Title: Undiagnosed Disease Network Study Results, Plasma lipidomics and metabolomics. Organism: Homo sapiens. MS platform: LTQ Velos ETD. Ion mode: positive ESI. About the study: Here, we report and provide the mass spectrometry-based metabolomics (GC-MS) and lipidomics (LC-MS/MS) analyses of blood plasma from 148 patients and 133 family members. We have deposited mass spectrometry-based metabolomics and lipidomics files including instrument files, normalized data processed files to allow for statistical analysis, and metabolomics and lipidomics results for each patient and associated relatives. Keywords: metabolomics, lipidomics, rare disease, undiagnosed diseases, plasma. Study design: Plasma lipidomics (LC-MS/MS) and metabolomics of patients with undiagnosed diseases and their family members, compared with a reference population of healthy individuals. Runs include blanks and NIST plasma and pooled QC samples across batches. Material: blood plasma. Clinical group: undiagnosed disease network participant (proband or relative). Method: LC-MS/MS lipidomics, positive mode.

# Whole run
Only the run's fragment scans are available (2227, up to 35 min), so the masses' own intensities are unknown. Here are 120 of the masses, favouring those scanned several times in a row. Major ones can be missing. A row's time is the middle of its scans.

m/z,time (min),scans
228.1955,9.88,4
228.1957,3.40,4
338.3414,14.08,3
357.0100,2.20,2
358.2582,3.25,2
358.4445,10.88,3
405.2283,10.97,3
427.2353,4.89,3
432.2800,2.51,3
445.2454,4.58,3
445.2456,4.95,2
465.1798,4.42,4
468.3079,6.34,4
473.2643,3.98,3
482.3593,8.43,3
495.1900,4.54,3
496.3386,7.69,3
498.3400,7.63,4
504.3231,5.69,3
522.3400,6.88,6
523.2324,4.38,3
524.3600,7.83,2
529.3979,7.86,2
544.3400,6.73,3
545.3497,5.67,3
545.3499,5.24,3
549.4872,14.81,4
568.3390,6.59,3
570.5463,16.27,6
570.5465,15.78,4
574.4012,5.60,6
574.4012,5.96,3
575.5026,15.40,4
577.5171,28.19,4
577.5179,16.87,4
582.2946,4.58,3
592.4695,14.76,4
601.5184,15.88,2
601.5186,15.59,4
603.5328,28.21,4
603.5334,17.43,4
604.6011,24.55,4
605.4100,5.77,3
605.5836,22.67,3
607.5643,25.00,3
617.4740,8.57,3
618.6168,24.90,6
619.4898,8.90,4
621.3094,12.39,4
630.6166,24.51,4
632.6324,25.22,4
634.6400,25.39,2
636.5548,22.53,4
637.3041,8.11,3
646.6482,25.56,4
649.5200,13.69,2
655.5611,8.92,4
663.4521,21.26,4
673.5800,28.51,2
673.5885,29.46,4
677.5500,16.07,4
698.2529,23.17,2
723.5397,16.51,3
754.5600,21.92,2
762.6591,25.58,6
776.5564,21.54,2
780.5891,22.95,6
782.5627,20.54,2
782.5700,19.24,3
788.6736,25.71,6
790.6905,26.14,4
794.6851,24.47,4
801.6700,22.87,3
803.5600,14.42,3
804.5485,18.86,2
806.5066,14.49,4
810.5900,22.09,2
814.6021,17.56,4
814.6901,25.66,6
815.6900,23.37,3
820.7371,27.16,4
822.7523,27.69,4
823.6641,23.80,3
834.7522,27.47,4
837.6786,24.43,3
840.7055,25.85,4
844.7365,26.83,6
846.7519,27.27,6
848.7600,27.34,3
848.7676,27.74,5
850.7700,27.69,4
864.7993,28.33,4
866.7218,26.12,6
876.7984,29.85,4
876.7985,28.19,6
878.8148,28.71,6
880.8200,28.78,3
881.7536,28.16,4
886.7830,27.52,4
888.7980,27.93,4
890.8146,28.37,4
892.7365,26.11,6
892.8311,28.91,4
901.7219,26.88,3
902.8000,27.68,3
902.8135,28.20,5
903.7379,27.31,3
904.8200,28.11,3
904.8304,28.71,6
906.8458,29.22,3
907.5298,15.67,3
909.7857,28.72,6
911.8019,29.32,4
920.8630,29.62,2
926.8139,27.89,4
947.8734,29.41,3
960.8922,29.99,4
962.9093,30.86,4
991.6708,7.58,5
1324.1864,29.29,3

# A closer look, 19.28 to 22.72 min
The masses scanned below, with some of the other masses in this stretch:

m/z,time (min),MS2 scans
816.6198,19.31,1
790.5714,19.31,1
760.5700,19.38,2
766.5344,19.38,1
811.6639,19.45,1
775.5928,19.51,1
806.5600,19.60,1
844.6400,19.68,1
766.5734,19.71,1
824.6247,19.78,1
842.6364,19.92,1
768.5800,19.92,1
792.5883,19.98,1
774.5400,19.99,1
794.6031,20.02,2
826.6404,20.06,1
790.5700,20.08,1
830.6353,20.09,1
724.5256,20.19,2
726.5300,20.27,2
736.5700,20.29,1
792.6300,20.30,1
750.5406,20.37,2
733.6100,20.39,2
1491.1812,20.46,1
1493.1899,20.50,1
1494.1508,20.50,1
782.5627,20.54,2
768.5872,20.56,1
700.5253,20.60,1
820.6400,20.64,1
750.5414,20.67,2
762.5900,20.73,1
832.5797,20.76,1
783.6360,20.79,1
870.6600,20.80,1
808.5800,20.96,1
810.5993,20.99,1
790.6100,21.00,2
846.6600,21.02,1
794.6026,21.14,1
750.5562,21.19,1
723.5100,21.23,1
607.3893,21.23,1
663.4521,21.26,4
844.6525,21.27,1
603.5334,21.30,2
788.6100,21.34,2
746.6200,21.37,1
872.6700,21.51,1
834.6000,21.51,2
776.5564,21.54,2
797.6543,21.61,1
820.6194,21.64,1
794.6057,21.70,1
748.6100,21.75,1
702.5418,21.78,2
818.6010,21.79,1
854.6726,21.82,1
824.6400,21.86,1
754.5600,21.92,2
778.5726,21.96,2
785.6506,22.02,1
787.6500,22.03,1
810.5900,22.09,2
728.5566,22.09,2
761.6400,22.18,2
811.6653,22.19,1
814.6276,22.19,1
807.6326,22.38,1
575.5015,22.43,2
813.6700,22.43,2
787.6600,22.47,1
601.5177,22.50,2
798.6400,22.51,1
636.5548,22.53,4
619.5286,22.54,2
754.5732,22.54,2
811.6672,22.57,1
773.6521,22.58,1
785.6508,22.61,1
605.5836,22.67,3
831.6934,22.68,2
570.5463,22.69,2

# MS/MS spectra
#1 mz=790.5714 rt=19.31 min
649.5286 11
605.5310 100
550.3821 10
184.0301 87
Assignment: Likely formula C46H80NO7P ([M+H]+, ion C46H81NO7P+). A better scan would help confirm this.
Peak formulas, by exact mass: 649.5286 C40H74O4P+; 605.5310 C42H69O2+

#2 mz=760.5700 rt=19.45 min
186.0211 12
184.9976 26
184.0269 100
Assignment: Tentative composition C45H78NO8+. A better scan would help confirm this. Much of the strong signal is not assigned to this ion.

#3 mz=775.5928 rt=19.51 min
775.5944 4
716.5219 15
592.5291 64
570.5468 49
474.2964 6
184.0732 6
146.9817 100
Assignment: Tentative composition C42H84N2O8P+. A better scan would help confirm this.
Peak formulas, by exact mass: 775.5944 precursor; 716.5219 C39H75NO8P+ (loss of C3H9N); 592.5291 C37H70NO4+; 570.5468 C35H72NO4+; 474.2964 C24H45NO6P+; 184.0732 C5H15NO4P+

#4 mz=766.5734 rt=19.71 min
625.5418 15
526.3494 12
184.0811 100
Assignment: Tentative composition C44H81NO7P+. A better scan would help confirm this.

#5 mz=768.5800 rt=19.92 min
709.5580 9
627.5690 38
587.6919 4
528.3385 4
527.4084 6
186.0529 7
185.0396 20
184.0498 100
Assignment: Tentative composition C44H81NO7P+. What was isolated is the M+2 isotope of that ion.

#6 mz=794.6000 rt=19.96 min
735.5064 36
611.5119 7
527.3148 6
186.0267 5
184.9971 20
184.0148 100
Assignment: Tentatively the lipid PC 38:3 (C46H86NO8P, [M+H-H2O]+). A better scan would help confirm this.
Peak formulas, by exact mass: 527.3148 C28H48O7P+; 184.0148 C7H7NO3P+

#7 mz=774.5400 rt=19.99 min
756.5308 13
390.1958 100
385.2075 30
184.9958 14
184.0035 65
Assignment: Tentative composition C45H77NO7P+. A better scan would help confirm this.
Peak formulas, by exact mass: 756.5308 C45H75NO6P+ (loss of H2O)

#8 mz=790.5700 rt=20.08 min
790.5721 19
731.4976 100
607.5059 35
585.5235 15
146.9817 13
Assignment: Likely formula C44H82NO7P ([M+Na]+, ion C44H82NNaO7P+). Likely class: Glycerophospholipids.
Peak formulas, by exact mass: 790.5721 precursor; 731.4976 C41H73NaO7P+ (loss of C3H9N); 146.9817 C2H5NaO4P+

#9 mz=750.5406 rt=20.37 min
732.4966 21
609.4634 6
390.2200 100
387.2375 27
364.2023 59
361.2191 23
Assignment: Tentative composition C43H77NO7P+. A better scan would help confirm this.
Peak formulas, by exact mass: 609.4634 C36H66O5P+; 364.2023 C20H31NO3P+

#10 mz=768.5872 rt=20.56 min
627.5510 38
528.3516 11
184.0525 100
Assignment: Tentatively the lipid PC O-36:4 (C44H83NO7P, [M]+).

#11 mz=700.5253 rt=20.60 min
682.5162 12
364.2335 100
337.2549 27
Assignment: Tentative composition C39H75NO7P+. A better scan would help confirm this.

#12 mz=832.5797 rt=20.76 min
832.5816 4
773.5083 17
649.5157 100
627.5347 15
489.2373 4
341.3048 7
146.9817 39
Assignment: Tentatively the lipid PC 38:4 (C46H84NO8P, [M+Na]+).
Peak formulas, by exact mass: 832.5816 precursor; 773.5083 C43H75NaO8P+ (loss of C3H9N); 627.5347 C41H71O4+; 489.2373 C25H39NaO6P+; 341.3048 C21H41O3+; 146.9817 C2H5NaO4P+

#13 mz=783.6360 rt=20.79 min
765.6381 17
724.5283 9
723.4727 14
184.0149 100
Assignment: Probably SM 40:3;O2, C45H87N2O6P, as [M+H]+. A better scan would help confirm this.
Peak formulas, by exact mass: 184.0149 C7H7NO3P+

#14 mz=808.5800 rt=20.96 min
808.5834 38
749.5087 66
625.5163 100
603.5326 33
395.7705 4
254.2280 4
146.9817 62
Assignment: Tentative composition C44H84NNaO8P+. Likely class: Glycerophospholipids.
Peak formulas, by exact mass: 808.5834 precursor; 749.5087 C41H75NaO8P+ (loss of C3H9N); 146.9817 C2H5NaO4P+

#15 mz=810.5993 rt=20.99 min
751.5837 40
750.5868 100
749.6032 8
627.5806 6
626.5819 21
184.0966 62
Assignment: The ion is C46H85NO8P+. Likely class: Glycerophospholipids.
Peak formulas, by exact mass: 751.5837 C44H82NO6P+•; 627.5806 C39H80O3P+; 184.0966 C9H14NO3+

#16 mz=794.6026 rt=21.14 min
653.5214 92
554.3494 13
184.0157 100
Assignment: Tentative composition C46H85NO7P+. A better scan would help confirm this.

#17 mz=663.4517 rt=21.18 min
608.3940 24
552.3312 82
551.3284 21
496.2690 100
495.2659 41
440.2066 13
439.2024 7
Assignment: Likely Tris(2,4-di-tert-butylphenyl)phosphate, CC(C)(C)c1ccc(OP(=O)(Oc2ccc(C(C)(C)C)cc2C(C)(C)C)Oc2ccc(C(C)(C)C)cc2C(C)(C)C)c(C(C)(C)C)c1 (C42H63O4P, [M+H]+).

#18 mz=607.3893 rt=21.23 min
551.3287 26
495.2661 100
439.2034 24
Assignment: Likely formula C38H55O4P ([M+H]+, ion C38H56O4P+). Likely class: Organic phosphoric acids and derivatives.
Peak formulas, by exact mass: 551.3287 C34H48O4P+ (loss of C4H8); 495.2661 C30H40O4P+; 439.2034 C26H32O4P+
Possible structures for C38H55O4P [M+H]+ (probability): CC(C)(C)c1ccc(OP(=O)(Oc2ccc(C(C)(C)C)cc2C(C)(C)C)Oc2ccc(C(C)(C)C)cc2C(C)(C)C)cc1 (in silico): 16%; (2-tert-butylphenyl) bis(2,4-ditert-butylphenyl) phosphate, CC(C)(C)c1ccc(OP(=O)(Oc2ccccc2C(C)(C)C)Oc2ccc(C(C)(C)C)cc2C(C)(C)C)c(C(C)(C)C)c1: 4%; something else: 80%

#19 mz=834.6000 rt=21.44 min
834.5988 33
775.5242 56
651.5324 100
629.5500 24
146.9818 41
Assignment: Tentative composition C46H86NNaO8P+. Likely class: Glycerophospholipids.
Peak formulas, by exact mass: 834.5988 precursor; 775.5242 C43H77NaO8P+ (loss of C3H9N); 146.9818 C2H5NaO4P+

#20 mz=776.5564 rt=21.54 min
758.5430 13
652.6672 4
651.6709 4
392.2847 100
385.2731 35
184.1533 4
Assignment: Tentative composition C45H79NO7P+.
Peak formulas, by exact mass: 385.2731 C25H37O3+

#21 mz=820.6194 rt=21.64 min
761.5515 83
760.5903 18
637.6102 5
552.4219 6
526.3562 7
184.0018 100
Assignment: The ion is C48H87NO7P+. A better scan would help confirm this.

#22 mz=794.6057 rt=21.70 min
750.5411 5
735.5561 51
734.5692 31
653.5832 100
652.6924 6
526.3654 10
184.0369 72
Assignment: Likely formula C46H84NO7P ([M+H]+, ion C46H85NO7P+).
Peak formulas, by exact mass: 750.5411 C43H77NO7P+ (loss of C3H8); 735.5561 C43H78NO6P+•; 653.5832 C44H77O3+; 526.3654 C29H53NO5P+; 184.0369 C4H11NO5P+

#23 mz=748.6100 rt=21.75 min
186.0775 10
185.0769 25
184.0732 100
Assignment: Tentative composition C42H85NO7P+. What was isolated is the M+2 isotope of that ion.

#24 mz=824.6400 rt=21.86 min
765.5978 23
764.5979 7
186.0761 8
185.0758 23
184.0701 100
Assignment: Tentative composition C48H89NO7P+. What was isolated is the M+2 isotope of that ion.

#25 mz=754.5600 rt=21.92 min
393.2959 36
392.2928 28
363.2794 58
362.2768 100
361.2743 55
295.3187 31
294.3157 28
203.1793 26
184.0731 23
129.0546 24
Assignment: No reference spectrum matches. Formula: undetermined. By mass alone: 129.0546 C6H9O3+.

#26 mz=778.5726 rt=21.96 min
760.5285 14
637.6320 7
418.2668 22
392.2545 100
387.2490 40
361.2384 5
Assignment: The ion is C45H81NO7P+. Likely class: Glycerophospholipids. A better scan would help confirm this.
Peak formulas, by exact mass: 392.2545 C19H39NO5P+; 387.2490 C17H40O7P+; 361.2384 C22H33O4+

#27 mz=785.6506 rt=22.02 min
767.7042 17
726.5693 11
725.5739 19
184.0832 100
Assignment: Probably SM 40:2;O2, C45H89N2O6P, as [M+H]+.
Peak formulas, by exact mass: 725.5739 C42H80NO6P+•; 184.0832 C8H12N2O3+•

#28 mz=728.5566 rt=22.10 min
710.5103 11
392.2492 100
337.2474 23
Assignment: Tentative composition C41H79NO7P+. Likely class: Glycerophospholipids. A better scan would help confirm this.

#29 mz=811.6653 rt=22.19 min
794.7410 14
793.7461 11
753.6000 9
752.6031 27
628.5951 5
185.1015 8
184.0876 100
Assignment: Likely formula C47H91N2O6P ([M+H]+, ion C47H92N2O6P+). Likely class: Sphingolipids. A better scan would help confirm this.

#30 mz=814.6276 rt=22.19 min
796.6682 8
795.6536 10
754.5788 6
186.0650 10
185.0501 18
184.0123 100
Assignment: Tentative composition C46H89NO8P+. A better scan would help confirm this.

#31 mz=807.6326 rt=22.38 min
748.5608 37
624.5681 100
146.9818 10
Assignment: Tentatively the lipid SM 40:2;O2 (C45H89N2O6P, [M+Na]+).
Peak formulas, by exact mass: 748.5608 C42H80NNaO6P+ (loss of C3H9N); 146.9818 C2H5NaO4P+

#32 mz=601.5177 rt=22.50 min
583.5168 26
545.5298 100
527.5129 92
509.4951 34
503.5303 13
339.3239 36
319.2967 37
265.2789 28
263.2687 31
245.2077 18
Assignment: Tentative composition C39H69O4+.

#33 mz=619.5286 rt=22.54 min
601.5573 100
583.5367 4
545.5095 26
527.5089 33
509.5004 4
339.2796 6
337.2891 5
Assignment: Tentative composition C39H71O5+. A better scan would help confirm this. Much of the strong signal is not assigned to this ion.

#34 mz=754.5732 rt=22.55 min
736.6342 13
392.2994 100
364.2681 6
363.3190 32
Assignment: The ion is C43H81NO7P+. A better scan would help confirm this.

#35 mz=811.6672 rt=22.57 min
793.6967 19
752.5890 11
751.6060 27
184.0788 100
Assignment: Tentative composition C47H92N2O6P+. A better scan would help confirm this. Much of the strong signal is not assigned to this ion.

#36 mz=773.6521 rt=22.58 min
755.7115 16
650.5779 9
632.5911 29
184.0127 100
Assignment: Probably PE-Cer 42:1;O2, C44H89N2O6P, as [M+H]+. A better scan would help confirm this.

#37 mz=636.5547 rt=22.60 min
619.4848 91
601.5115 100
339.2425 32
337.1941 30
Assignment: Tentative composition C39H74NO5+.

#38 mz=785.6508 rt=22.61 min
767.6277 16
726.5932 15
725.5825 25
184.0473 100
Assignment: Tentative composition C45H90N2O6P+. A better scan would help confirm this.

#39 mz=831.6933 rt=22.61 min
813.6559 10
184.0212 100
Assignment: Tentative composition C47H96N2O7P+. A better scan would help confirm this.

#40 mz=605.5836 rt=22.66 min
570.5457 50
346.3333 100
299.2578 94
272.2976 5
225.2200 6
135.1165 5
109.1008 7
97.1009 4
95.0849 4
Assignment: Likely inorganic or metal-containing ion. A better scan would help confirm this.

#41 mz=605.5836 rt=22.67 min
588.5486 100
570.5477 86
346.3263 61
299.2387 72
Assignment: Likely inorganic or metal-containing ion. A better scan would help confirm this.

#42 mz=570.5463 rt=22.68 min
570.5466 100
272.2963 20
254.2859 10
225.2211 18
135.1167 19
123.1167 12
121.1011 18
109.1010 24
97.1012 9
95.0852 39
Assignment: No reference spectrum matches. Formula: undetermined. By mass alone: 135.1167 C10H15+, 123.1167 C9H15+, 121.1011 C9H13+, 109.1010 C8H13+, 97.1012 C7H13+, 95.0852 C7H11+.

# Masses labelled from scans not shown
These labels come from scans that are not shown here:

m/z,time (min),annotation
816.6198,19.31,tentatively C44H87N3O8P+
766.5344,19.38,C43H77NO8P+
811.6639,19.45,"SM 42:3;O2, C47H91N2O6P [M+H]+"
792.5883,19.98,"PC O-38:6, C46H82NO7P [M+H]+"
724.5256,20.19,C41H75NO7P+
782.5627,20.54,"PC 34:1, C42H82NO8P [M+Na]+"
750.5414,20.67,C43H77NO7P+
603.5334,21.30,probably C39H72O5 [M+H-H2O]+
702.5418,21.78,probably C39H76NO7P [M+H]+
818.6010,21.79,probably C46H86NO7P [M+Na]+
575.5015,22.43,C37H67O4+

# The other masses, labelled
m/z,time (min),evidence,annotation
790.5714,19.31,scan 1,probably C46H80NO7P [M+H]+
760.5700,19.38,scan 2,tentatively C45H78NO8+ (the spectrum may be mixed)
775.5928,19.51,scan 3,tentatively C42H84N2O8P+
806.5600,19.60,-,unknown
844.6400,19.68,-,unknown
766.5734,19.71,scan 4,tentatively C44H81NO7P+
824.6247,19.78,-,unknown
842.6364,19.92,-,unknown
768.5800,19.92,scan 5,perhaps an isotope peak of C44H81NO7P+
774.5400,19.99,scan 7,tentatively C45H77NO7P+
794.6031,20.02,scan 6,"tentatively PC 38:3, C46H86NO8P [M+H-H2O]+"
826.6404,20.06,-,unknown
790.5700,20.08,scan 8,probably C44H82NO7P [M+Na]+
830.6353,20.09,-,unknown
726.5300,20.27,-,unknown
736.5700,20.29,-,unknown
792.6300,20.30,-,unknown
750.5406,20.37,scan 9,tentatively C43H77NO7P+
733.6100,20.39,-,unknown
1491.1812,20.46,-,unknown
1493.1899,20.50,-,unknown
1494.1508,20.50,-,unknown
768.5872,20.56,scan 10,"tentatively PC O-36:4, C44H83NO7P [M]+"
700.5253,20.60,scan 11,tentatively C39H75NO7P+
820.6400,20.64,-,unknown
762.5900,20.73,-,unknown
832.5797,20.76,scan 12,"tentatively PC 38:4, C46H84NO8P [M+Na]+"
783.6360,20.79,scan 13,"likely SM 40:3;O2, C45H87N2O6P [M+H]+"
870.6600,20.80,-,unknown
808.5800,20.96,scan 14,tentatively C44H84NNaO8P+
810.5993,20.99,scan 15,C46H85NO8P+
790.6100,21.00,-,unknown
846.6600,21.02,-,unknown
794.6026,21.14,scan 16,tentatively C46H85NO7P+
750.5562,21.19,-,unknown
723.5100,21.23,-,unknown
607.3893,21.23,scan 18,probably C38H55O4P [M+H]+
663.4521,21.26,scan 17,"likely Tris(2,4-di-tert-butylphenyl)phosphate, C42H63O4P [M+H]+, usually a lab contaminant"
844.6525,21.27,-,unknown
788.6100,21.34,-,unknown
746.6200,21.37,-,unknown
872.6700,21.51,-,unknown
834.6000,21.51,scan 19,tentatively C46H86NNaO8P+
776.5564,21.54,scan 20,tentatively C45H79NO7P+
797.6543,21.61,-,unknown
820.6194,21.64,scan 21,probably C48H87NO7P+
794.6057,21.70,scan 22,probably C46H84NO7P [M+H]+
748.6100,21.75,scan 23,perhaps an isotope peak of C42H85NO7P+
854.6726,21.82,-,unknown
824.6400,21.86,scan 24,perhaps an isotope peak of C48H89NO7P+
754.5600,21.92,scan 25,unknown
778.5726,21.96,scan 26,probably C45H81NO7P+
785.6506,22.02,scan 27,"likely SM 40:2;O2, C45H89N2O6P [M+H]+"
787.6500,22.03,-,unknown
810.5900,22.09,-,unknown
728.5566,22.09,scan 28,tentatively C41H79NO7P+
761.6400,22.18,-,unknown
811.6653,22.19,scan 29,probably C47H91N2O6P [M+H]+
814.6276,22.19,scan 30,tentatively C46H89NO8P+
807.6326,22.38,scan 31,"tentatively SM 40:2;O2, C45H89N2O6P [M+Na]+"
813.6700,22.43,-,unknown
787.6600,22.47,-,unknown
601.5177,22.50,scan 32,tentatively C39H69O4+
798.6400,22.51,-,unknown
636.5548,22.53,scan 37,tentatively C39H74NO5+
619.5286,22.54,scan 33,tentatively C39H71O5+ (the spectrum may be mixed)
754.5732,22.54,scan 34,probably C43H81NO7P+
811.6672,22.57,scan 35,tentatively C47H92N2O6P+ (the spectrum may be mixed)
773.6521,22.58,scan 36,"likely PE-Cer 42:1;O2, C44H89N2O6P [M+H]+"
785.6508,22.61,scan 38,tentatively C45H90N2O6P+
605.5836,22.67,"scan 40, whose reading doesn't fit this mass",unknown
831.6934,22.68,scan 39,tentatively C47H96N2O7P+
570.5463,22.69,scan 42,unknown